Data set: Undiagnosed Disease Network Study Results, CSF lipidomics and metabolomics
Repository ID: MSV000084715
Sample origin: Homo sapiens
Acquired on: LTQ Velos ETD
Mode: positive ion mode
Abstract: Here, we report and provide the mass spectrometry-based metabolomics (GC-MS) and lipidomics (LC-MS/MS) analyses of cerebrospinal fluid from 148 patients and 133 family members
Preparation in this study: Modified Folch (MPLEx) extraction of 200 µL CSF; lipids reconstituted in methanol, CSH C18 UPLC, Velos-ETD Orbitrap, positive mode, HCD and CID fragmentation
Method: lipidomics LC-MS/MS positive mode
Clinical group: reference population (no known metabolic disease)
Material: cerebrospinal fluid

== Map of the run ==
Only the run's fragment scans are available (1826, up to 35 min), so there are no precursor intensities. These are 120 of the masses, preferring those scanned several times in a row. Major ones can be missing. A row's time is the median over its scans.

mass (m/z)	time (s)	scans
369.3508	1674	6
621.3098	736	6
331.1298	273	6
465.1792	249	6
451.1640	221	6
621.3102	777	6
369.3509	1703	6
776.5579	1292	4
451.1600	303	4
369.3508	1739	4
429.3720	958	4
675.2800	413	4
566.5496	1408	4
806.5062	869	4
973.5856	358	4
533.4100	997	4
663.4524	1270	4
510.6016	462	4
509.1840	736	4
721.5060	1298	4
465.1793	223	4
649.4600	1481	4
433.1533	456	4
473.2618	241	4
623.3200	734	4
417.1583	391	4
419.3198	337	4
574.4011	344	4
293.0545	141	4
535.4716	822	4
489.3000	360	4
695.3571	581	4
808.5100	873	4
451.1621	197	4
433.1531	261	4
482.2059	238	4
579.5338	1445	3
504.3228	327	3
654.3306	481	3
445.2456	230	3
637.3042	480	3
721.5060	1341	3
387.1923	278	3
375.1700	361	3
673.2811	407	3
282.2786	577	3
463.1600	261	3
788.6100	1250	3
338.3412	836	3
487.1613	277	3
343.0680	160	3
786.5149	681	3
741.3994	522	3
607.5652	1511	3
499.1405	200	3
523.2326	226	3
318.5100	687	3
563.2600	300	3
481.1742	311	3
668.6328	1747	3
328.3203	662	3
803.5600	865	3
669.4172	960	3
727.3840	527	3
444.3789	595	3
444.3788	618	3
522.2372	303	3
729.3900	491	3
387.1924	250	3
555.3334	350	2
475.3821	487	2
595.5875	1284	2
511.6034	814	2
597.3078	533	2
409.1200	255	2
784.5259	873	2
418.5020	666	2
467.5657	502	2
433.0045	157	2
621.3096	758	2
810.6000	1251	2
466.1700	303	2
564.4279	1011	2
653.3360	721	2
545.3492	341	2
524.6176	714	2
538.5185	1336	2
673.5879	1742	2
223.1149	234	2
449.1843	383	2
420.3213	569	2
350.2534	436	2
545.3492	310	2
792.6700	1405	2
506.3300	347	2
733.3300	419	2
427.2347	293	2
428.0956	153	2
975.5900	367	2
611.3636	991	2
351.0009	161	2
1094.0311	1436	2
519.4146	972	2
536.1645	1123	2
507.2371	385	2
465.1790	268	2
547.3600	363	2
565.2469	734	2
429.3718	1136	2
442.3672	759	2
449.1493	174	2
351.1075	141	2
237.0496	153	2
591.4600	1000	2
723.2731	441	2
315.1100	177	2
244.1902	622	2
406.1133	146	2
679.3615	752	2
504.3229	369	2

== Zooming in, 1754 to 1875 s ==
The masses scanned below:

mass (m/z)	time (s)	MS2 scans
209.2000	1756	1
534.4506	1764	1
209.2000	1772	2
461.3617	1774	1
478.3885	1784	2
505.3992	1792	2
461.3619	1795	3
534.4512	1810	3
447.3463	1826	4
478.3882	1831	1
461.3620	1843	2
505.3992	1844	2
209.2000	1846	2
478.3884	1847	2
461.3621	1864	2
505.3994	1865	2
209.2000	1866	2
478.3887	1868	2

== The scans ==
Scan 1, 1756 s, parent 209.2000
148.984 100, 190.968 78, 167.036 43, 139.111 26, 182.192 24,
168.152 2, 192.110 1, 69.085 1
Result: Tentative composition C13H25N2+. This scan alone may not settle the call. Some main peaks are unassigned, so the spectrum may be mixed.

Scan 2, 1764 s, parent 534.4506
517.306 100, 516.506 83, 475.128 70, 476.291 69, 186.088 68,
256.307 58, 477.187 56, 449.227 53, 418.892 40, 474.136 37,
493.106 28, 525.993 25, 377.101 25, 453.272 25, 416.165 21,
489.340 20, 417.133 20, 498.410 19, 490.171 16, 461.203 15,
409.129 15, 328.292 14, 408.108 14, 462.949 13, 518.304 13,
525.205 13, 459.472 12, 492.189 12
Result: Tentative composition C33H60NO4+. Some main peaks are unassigned, so the spectrum may be mixed.

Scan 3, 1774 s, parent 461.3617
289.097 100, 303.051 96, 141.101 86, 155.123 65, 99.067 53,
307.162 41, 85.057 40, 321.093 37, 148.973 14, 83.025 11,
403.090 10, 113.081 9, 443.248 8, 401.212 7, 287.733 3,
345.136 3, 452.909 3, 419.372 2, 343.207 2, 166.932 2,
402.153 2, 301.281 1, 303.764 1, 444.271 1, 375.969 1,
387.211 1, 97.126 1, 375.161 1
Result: Tentative composition C29H49O4+. This scan alone may not settle the call. Some main peaks are unassigned, so the spectrum may be mixed.

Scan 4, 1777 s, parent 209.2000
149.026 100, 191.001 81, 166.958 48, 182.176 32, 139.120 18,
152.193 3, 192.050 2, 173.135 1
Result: Tentative composition C13H25N2+. This scan alone may not settle the call. Some main peaks are unassigned, so the spectrum may be mixed.

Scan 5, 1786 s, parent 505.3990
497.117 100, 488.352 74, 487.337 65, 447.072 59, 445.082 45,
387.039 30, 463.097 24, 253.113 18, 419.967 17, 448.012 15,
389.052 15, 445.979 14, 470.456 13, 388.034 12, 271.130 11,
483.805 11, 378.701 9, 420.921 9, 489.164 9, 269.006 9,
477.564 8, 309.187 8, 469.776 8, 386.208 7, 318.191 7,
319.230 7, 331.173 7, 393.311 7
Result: Tentative composition C30H53N2O4+. This scan alone may not settle the call. Some main peaks are unassigned, so the spectrum may be mixed.

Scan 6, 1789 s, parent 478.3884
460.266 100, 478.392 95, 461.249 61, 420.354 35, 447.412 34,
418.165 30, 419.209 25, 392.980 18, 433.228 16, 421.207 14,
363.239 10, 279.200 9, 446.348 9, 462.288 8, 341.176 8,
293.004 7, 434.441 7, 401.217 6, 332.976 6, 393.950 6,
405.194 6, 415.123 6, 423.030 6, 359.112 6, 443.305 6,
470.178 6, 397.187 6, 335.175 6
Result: Tentative composition C29H52NO4+. This scan alone may not settle the call. Some main peaks are unassigned, so the spectrum may be mixed.

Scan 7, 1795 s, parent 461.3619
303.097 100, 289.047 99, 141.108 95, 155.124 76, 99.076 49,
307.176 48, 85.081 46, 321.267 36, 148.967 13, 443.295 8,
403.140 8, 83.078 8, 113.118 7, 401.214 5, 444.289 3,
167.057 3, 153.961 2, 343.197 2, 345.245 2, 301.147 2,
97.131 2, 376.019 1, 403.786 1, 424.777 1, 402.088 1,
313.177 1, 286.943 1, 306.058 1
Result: Tentative composition C29H49O4+. Another ion of the same compound would help confirm this. Some main peaks are unassigned, so the spectrum may be mixed.

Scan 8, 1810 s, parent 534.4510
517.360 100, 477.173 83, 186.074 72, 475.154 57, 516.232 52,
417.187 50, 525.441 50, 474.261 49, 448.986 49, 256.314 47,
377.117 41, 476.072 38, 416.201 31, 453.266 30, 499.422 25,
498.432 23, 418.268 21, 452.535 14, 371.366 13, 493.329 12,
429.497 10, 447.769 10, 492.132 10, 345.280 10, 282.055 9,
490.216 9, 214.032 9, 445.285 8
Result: Tentative composition C33H60NO4+. This scan alone may not settle the call. Some main peaks are unassigned, so the spectrum may be mixed.

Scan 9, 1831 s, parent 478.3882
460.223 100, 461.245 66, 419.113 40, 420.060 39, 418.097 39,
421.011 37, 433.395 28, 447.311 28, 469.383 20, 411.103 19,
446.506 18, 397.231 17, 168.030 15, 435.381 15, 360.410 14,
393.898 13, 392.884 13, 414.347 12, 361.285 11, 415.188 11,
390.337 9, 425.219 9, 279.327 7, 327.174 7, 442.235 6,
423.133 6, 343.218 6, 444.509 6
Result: Tentative composition C29H52NO4+. This scan alone may not settle the call. Some main peaks are unassigned, so the spectrum may be mixed.

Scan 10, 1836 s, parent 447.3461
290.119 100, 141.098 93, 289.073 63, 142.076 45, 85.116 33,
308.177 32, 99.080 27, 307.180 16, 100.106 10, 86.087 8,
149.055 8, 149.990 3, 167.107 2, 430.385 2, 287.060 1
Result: Tentative composition C28H47O4+. Some main peaks are unassigned, so the spectrum may be mixed.

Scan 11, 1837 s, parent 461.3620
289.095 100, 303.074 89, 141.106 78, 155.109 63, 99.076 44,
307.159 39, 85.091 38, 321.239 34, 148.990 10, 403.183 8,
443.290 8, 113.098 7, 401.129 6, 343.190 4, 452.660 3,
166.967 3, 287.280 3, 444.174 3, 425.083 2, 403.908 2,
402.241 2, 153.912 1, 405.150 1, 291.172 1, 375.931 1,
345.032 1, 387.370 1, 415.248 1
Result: Tentative composition C29H49O4+. Another ion of the same compound would help confirm this. Some main peaks are unassigned, so the spectrum may be mixed.

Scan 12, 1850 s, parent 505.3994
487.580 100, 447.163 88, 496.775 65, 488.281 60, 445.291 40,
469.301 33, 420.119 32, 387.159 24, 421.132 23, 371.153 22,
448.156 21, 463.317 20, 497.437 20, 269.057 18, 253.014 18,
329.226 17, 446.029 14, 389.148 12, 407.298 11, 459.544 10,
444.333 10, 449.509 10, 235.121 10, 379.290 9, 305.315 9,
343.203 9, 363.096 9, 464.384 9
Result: Tentative composition C30H53N2O4+. This scan alone may not settle the call. Some main peaks are unassigned, so the spectrum may be mixed.

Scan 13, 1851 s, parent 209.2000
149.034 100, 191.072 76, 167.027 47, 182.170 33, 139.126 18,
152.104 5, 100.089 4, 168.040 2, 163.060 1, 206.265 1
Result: Tentative composition C13H25N2+. This scan alone may not settle the call. Some main peaks are unassigned, so the spectrum may be mixed.

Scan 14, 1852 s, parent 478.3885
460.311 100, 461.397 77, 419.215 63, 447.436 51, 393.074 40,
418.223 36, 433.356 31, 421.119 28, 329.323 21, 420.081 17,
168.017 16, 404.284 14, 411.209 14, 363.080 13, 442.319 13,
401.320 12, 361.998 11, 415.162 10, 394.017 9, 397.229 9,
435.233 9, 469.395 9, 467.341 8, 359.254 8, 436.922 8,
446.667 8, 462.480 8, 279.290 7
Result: Tentative composition C29H52NO4+. This scan alone may not settle the call. Some main peaks are unassigned, so the spectrum may be mixed.

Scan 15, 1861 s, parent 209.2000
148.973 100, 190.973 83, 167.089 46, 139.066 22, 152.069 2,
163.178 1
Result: Tentative composition C13H25N2+. This scan alone may not settle the call. Some main peaks are unassigned, so the spectrum may be mixed.

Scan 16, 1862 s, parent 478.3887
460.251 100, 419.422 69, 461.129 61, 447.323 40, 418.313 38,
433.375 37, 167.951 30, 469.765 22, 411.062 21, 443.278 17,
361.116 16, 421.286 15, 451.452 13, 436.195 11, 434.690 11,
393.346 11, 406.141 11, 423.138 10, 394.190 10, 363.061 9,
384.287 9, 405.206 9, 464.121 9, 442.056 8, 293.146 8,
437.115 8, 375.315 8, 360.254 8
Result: Tentative composition C29H52NO4+. Some main peaks are unassigned, so the spectrum may be mixed.

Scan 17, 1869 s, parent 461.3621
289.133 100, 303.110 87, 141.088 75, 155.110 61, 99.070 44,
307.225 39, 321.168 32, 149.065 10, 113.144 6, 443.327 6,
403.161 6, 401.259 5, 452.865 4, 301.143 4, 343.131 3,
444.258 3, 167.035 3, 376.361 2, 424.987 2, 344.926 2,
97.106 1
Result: Tentative composition C29H49O4+. Another ion of the same compound would help confirm this. Some main peaks are unassigned, so the spectrum may be mixed.

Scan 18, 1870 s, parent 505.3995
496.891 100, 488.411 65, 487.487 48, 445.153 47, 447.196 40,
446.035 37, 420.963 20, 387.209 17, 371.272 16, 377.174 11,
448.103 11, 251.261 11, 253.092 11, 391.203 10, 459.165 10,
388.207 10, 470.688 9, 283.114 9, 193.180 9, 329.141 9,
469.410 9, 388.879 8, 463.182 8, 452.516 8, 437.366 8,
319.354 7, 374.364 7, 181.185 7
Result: Tentative composition C30H53N2O4+. This scan alone may not settle the call. Some main peaks are unassigned, so the spectrum may be mixed.

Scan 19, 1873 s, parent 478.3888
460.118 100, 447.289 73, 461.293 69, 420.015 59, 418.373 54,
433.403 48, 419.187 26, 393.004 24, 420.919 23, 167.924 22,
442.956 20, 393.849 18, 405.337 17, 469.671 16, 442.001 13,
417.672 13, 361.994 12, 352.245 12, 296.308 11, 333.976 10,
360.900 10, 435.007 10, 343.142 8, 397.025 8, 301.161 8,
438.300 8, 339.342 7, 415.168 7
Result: Tentative composition C29H52NO4+. This scan alone may not settle the call. Some main peaks are unassigned, so the spectrum may be mixed.

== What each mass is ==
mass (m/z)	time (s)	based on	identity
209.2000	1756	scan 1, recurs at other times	tentatively C13H25N2+ (the spectrum may be mixed) (perhaps background, or a peak's tail)
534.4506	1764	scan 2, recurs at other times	tentatively C33H60NO4+ (the spectrum may be mixed) (perhaps background, or a peak's tail)
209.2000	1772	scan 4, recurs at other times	tentatively C13H25N2+ (the spectrum may be mixed) (perhaps background, or a peak's tail)
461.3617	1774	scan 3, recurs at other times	tentatively C29H49O4+ (the spectrum may be mixed) (perhaps background, or a peak's tail)
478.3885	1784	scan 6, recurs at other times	tentatively C29H52NO4+ (the spectrum may be mixed) (perhaps background, or a peak's tail)
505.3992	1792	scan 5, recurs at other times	tentatively C30H53N2O4+ (the spectrum may be mixed) (perhaps background, or a peak's tail)
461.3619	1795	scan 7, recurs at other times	tentatively C29H49O4+ (the spectrum may be mixed) (perhaps background, or a peak's tail)
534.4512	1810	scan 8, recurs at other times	tentatively C33H60NO4+ (the spectrum may be mixed) (perhaps background, or a peak's tail)
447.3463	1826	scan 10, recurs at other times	tentatively C28H47O4+ (the spectrum may be mixed) (perhaps background, or a peak's tail)
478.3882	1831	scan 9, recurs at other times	tentatively C29H52NO4+ (the spectrum may be mixed) (perhaps background, or a peak's tail)
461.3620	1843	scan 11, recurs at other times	tentatively C29H49O4+ (the spectrum may be mixed) (perhaps background, or a peak's tail)
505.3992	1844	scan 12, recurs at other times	tentatively C30H53N2O4+ (the spectrum may be mixed) (perhaps background, or a peak's tail)
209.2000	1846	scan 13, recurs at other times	tentatively C13H25N2+ (the spectrum may be mixed) (perhaps background, or a peak's tail)
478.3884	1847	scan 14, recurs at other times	tentatively C29H52NO4+ (the spectrum may be mixed) (perhaps background, or a peak's tail)
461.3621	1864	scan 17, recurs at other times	tentatively C29H49O4+ (the spectrum may be mixed) (perhaps background, or a peak's tail)
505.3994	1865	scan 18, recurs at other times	tentatively C30H53N2O4+ (the spectrum may be mixed) (perhaps background, or a peak's tail)
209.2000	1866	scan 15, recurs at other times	tentatively C13H25N2+ (the spectrum may be mixed) (perhaps background, or a peak's tail)
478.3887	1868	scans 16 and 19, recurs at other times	tentatively C29H52NO4+ (the spectrum may be mixed) (perhaps background, or a peak's tail)